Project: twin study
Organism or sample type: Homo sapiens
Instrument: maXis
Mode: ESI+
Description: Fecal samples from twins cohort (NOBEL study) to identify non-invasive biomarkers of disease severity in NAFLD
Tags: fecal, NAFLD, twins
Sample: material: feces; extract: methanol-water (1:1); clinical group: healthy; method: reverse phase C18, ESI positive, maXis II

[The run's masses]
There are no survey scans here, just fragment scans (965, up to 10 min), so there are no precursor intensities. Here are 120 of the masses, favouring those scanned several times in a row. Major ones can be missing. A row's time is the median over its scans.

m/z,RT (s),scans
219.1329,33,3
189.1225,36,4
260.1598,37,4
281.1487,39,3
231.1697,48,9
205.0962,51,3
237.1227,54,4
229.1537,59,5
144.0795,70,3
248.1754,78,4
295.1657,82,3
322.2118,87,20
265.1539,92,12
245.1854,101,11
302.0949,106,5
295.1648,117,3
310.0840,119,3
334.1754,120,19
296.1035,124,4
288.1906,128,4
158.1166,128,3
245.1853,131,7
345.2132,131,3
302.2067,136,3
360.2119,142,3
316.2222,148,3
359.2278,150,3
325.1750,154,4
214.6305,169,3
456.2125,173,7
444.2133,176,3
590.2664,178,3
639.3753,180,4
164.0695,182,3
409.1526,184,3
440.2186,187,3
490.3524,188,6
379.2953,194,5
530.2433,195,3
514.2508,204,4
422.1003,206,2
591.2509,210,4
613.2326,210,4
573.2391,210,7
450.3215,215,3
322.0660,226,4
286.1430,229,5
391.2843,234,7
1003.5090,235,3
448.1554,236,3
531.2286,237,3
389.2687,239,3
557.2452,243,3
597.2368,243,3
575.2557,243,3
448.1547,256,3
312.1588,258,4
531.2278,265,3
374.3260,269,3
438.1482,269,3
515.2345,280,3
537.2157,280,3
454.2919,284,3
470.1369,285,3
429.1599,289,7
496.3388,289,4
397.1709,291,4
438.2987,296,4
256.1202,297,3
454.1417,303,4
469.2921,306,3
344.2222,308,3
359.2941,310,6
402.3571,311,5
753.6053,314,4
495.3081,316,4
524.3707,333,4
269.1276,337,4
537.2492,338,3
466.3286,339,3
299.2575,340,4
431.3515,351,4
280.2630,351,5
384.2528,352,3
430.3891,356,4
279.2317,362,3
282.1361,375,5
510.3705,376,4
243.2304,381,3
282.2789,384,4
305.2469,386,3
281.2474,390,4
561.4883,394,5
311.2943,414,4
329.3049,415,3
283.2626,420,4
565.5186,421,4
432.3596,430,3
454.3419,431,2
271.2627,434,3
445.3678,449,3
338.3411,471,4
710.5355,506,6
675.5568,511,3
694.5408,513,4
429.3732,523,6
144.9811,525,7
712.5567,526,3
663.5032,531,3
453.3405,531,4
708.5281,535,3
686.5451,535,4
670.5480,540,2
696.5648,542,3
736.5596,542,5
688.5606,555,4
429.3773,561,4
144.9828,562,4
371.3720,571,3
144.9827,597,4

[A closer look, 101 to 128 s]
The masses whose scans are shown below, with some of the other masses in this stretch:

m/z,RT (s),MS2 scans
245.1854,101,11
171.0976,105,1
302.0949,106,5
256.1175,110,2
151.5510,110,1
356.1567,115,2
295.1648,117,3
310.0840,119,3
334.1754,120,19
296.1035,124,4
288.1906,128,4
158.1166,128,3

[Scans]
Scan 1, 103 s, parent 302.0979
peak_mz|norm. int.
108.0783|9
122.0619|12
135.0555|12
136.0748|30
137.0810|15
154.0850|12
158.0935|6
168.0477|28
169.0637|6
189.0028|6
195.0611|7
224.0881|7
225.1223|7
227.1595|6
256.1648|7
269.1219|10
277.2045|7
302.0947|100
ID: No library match. Formula: undetermined.

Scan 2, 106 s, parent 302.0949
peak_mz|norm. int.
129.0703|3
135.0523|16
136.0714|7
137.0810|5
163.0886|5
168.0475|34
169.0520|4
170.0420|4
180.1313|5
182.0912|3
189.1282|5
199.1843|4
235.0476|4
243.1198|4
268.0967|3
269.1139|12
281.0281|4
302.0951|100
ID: Best ion formula, uncertain: C15H16N3O2S+.

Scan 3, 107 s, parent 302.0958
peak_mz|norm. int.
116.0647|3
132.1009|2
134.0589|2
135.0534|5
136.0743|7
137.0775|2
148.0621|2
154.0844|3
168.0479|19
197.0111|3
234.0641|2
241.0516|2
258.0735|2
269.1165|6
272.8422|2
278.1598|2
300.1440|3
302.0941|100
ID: Best ion formula, uncertain: C15H16N3O2S+.

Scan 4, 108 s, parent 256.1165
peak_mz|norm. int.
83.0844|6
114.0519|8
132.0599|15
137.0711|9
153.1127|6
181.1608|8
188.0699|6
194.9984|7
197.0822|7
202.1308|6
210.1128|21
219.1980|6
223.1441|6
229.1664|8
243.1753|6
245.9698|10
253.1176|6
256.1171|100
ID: Best ion formula, uncertain: C12H18NO5+. Another ion of the same compound would help confirm this.

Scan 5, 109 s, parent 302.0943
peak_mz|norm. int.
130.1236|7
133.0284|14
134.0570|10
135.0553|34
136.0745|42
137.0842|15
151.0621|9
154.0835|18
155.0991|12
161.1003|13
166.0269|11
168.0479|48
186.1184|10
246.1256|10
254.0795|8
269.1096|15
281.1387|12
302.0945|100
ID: Ion formula C15H16N3O2S+; adduct and structure open. A better scan would help confirm this.

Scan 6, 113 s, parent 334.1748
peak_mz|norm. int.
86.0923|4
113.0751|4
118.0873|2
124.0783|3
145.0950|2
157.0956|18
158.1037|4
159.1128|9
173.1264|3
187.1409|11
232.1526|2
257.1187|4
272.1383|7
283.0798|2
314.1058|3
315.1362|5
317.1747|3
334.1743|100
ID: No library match. Formula: undetermined.

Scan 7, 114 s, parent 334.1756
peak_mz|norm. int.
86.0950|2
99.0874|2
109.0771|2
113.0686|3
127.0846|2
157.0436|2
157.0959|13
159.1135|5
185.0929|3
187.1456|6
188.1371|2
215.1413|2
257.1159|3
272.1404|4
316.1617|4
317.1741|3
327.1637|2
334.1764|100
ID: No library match. Formula: undetermined. Small ions: 86.0950 C5H12N+. Possible markers: 86.0950 (leucine or isoleucine immonium).

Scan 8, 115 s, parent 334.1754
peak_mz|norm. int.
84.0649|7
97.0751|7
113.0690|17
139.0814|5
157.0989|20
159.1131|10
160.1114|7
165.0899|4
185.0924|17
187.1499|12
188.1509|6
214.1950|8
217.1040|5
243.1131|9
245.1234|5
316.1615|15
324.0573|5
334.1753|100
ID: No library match. Formula: undetermined. Small ions: 160.1114 C11H14N+, 97.0751 C5H9N2+.

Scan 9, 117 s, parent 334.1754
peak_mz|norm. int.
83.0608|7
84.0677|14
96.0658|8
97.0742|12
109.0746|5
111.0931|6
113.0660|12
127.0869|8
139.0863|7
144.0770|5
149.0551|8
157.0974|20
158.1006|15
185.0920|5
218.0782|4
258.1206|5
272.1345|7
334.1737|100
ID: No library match. Formula: undetermined. Small ions: 139.0863 C7H11N2O+, 109.0746 C6H9N2+.

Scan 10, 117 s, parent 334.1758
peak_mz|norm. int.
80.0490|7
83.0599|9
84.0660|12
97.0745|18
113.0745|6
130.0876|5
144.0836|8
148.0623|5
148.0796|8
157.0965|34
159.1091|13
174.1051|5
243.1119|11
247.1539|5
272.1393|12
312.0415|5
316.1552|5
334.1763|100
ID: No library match. Formula: undetermined. Precursor loses C3H9NO2 to 243.1119. Small ions: 97.0745 C5H9N2+, 83.0599 C4H7N2+, 80.0490 C5H6N+.

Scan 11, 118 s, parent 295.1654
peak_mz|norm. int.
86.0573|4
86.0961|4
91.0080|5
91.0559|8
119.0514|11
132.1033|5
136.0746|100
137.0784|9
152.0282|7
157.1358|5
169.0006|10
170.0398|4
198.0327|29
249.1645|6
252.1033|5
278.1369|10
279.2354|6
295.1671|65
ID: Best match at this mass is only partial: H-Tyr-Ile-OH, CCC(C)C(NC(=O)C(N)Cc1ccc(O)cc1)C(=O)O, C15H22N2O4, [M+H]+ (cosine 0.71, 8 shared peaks). Tentative formulas, best first: C15H23N2O4+ 0.17. Precursor loses NH3 to 278.1369.

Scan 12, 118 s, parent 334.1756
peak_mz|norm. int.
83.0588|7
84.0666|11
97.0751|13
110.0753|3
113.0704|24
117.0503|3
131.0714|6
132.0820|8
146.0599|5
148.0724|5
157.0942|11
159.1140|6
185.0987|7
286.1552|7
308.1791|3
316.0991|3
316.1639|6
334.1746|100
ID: Best ion formula, uncertain: C17H24N3O4+. Estimated probability 0.54.
Peak assignments: 334.1746: C17H24N3O4+ (precursor); 316.1639: C17H22N3O3+; 146.0599: C9H8NO+; 131.0714: C9H9N+•; 113.0704: C5H9N2O+; 97.0751: C5H9N2+; 83.0588: C4H7N2+

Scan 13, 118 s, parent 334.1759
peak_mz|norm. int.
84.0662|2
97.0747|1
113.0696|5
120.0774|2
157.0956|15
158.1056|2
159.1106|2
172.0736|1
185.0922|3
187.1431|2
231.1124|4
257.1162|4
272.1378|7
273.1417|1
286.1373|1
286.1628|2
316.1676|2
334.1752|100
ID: Best ion formula, uncertain: C17H24N3O4+. Estimated probability 0.52.
Peak assignments: 334.1752: C17H24N3O4+ (precursor); 272.1378: C15H18N3O2+; 257.1162: C16H17O3+; 231.1124: C13H15N2O2+; 187.1431: C9H19N2O2+; 185.0922: C11H11N3+•; 172.0736: C11H10NO+; 159.1106: C7H15N2O2+; 157.0956: C7H13N2O2+; 113.0696: C5H9N2O+; 97.0747: C5H9N2+
Candidates for C17H23N3O4 [M+H]+, with the chance of each: CCOC(=O)CN1CCNC(=O)C1CC(=O)Nc1ccccc1C: 13%; CCOC(=O)N1CCN(C(=O)NC=Cc2ccccc2OC)CC1: 5%; CCOC(=O)N1CCN(C(=O)NC=Cc2ccc(OC)cc2)CC1: 5%; CCOC(=O)N1CCN(C(=O)NC=Cc2cccc(OC)c2)CC1: 4%; other: 73%

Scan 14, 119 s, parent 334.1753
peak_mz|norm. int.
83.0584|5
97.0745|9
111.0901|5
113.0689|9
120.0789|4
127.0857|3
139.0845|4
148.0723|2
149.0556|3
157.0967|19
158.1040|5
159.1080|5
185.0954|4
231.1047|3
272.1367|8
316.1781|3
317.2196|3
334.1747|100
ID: Best ion formula, uncertain: C17H24N3O4+. Estimated probability 0.54.
Peak assignments: 334.1747: C17H24N3O4+ (precursor); 272.1367: C15H18N3O2+; 185.0954: C13H13O+; 157.0967: C7H13N2O2+; 127.0857: C6H11N2O+; 120.0789: C8H10N+; 111.0901: C6H11N2+; 97.0745: C5H9N2+

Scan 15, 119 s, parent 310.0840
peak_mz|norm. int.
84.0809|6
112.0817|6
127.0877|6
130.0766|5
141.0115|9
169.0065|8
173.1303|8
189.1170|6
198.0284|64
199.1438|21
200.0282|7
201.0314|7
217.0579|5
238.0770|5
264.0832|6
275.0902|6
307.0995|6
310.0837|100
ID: Likely formula C15H16ClNO4 ([M+H]+, ion C15H17ClNO4+). A better scan would help confirm this. Estimated probability 0.87.
Peak assignments: 310.0837: C15H17ClNO4+ (precursor); 201.0314: C12H8ClN+•; 173.1303: C13H17+; 84.0809: C5H10N+
Candidates for C15H16ClNO4 [M+H]+, with the chance of each: O=C(O)CC1=CCCN(C(C(=O)O)c2ccccc2Cl)C1 (in silico): 10%; O=C(O)CC1=CCN(C(C(=O)O)c2ccccc2Cl)CC1 (in silico): 3%; other: 87%

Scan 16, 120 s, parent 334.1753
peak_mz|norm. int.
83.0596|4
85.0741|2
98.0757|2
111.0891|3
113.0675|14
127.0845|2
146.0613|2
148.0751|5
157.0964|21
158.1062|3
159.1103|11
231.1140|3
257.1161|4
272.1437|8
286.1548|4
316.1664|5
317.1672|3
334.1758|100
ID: Best ion formula, uncertain: C17H24N3O4+.

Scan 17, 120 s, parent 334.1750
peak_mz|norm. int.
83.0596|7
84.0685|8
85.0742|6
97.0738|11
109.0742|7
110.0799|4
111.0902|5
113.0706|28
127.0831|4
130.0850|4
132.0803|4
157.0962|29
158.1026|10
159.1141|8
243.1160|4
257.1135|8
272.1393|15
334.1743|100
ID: Best ion formula, uncertain: C17H24N3O4+. Estimated probability 0.57.
Peak assignments: 334.1743: C17H24N3O4+ (precursor); 257.1135: C14H15N3O2+•; 157.0962: C7H13N2O2+; 132.0803: C9H10N+; 130.0850: C6H12NO2+; 113.0706: C5H9N2O+; 111.0902: C6H11N2+; 109.0742: C6H9N2+; 83.0596: C4H7N2+

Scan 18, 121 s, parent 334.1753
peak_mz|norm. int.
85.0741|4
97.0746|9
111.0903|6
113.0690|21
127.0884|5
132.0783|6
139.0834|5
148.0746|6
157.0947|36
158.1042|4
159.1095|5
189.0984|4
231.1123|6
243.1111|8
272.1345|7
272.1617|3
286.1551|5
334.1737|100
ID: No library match. Formula: undetermined. Precursor loses C3H9NO2 to 243.1111. Small ions: 111.0903 C6H11N2+, 97.0746 C5H9N2+.

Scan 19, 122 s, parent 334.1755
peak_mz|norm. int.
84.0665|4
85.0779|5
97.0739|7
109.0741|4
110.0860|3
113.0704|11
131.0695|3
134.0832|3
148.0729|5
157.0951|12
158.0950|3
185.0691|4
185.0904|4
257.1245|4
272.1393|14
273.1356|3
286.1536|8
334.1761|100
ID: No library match. Tentative formulas, best first: C17H24N3O4+ 0.87. Top candidate: [M+H]+ of C17H23N3O4. Under C17H24N3O4+: assigned product ions: 286.1536 C16H20N3O2+, 185.0904 C8H13N2O3+, 185.0691 C11H9N2O+, 158.0950 C11H12N+, 157.0951 C7H13N2O2+, 131.0695 C6H11O3+, 113.0704 C5H9N2O+.

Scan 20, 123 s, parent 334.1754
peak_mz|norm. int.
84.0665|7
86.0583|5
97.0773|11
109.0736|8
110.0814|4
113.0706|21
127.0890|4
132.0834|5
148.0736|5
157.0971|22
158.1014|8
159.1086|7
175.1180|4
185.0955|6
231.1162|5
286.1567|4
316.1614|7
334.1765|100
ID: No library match. Formula: undetermined. Small ions: 113.0706 C5H9N2O+.

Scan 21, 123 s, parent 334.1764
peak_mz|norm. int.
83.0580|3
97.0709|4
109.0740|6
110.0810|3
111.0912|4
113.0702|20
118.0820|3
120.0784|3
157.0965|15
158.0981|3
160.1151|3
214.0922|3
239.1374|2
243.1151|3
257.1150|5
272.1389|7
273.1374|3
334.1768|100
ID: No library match. Tentative formulas, best first: C17H24N3O4+ 0.15. Small ions: 113.0702 C5H9N2O+, 111.0912 C6H11N2+.

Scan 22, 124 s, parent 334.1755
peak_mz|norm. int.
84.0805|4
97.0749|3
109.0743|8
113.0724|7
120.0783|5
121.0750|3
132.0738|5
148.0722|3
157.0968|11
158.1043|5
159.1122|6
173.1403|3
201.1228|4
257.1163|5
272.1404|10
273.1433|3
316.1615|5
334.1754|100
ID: Best ion formula, uncertain: C17H24N3O4+. Another ion of the same compound would help confirm this. Estimated probability 0.65.
Peak assignments: 334.1754: C17H24N3O4+ (precursor); 316.1615: C17H22N3O3+; 257.1163: C16H17O3+; 201.1228: C9H17N2O3+; 159.1122: C7H15N2O2+; 157.0968: C7H13N2O2+; 121.0750: C7H9N2+; 109.0743: C6H9N2+; 97.0749: C5H9N2+; 84.0805: C5H10N+

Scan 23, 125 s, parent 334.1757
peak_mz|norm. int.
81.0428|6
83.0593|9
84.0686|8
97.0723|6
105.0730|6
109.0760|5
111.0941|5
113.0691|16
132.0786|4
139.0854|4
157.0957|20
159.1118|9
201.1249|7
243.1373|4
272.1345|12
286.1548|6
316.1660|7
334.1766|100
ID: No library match. Formula: undetermined. Small ions: 109.0760 C6H9N2+, 83.0593 C4H7N2+.

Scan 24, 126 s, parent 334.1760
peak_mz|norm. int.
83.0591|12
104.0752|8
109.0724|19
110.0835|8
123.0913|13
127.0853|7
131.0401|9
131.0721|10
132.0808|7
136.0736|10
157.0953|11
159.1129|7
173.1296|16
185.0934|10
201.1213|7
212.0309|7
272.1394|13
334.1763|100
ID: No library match. Formula: undetermined. Small ions: 132.0808 C9H10N+, 123.0913 C7H11N2+, 83.0591 C4H7N2+.

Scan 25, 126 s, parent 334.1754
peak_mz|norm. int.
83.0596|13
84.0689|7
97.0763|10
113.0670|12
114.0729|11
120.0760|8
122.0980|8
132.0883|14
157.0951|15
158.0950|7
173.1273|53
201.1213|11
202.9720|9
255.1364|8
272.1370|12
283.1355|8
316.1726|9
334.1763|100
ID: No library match. Tentative formulas, best first: C17H24N3O4+ 0.24. Small ions: 158.0950 C11H12N+, 97.0763 C5H9N2+, 83.0596 C4H7N2+.

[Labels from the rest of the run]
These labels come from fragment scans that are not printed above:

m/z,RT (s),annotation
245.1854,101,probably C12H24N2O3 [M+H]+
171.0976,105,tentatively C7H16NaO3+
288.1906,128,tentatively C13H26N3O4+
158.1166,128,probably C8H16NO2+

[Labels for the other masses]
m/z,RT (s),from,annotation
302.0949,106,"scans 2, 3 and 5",tentatively C15H16N3O2S+
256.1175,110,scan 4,tentatively C12H18NO5+
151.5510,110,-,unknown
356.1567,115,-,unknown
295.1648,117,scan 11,unknown
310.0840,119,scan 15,probably C15H16ClNO4 [M+H]+
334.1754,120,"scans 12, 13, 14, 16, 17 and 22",tentatively C17H24N3O4+
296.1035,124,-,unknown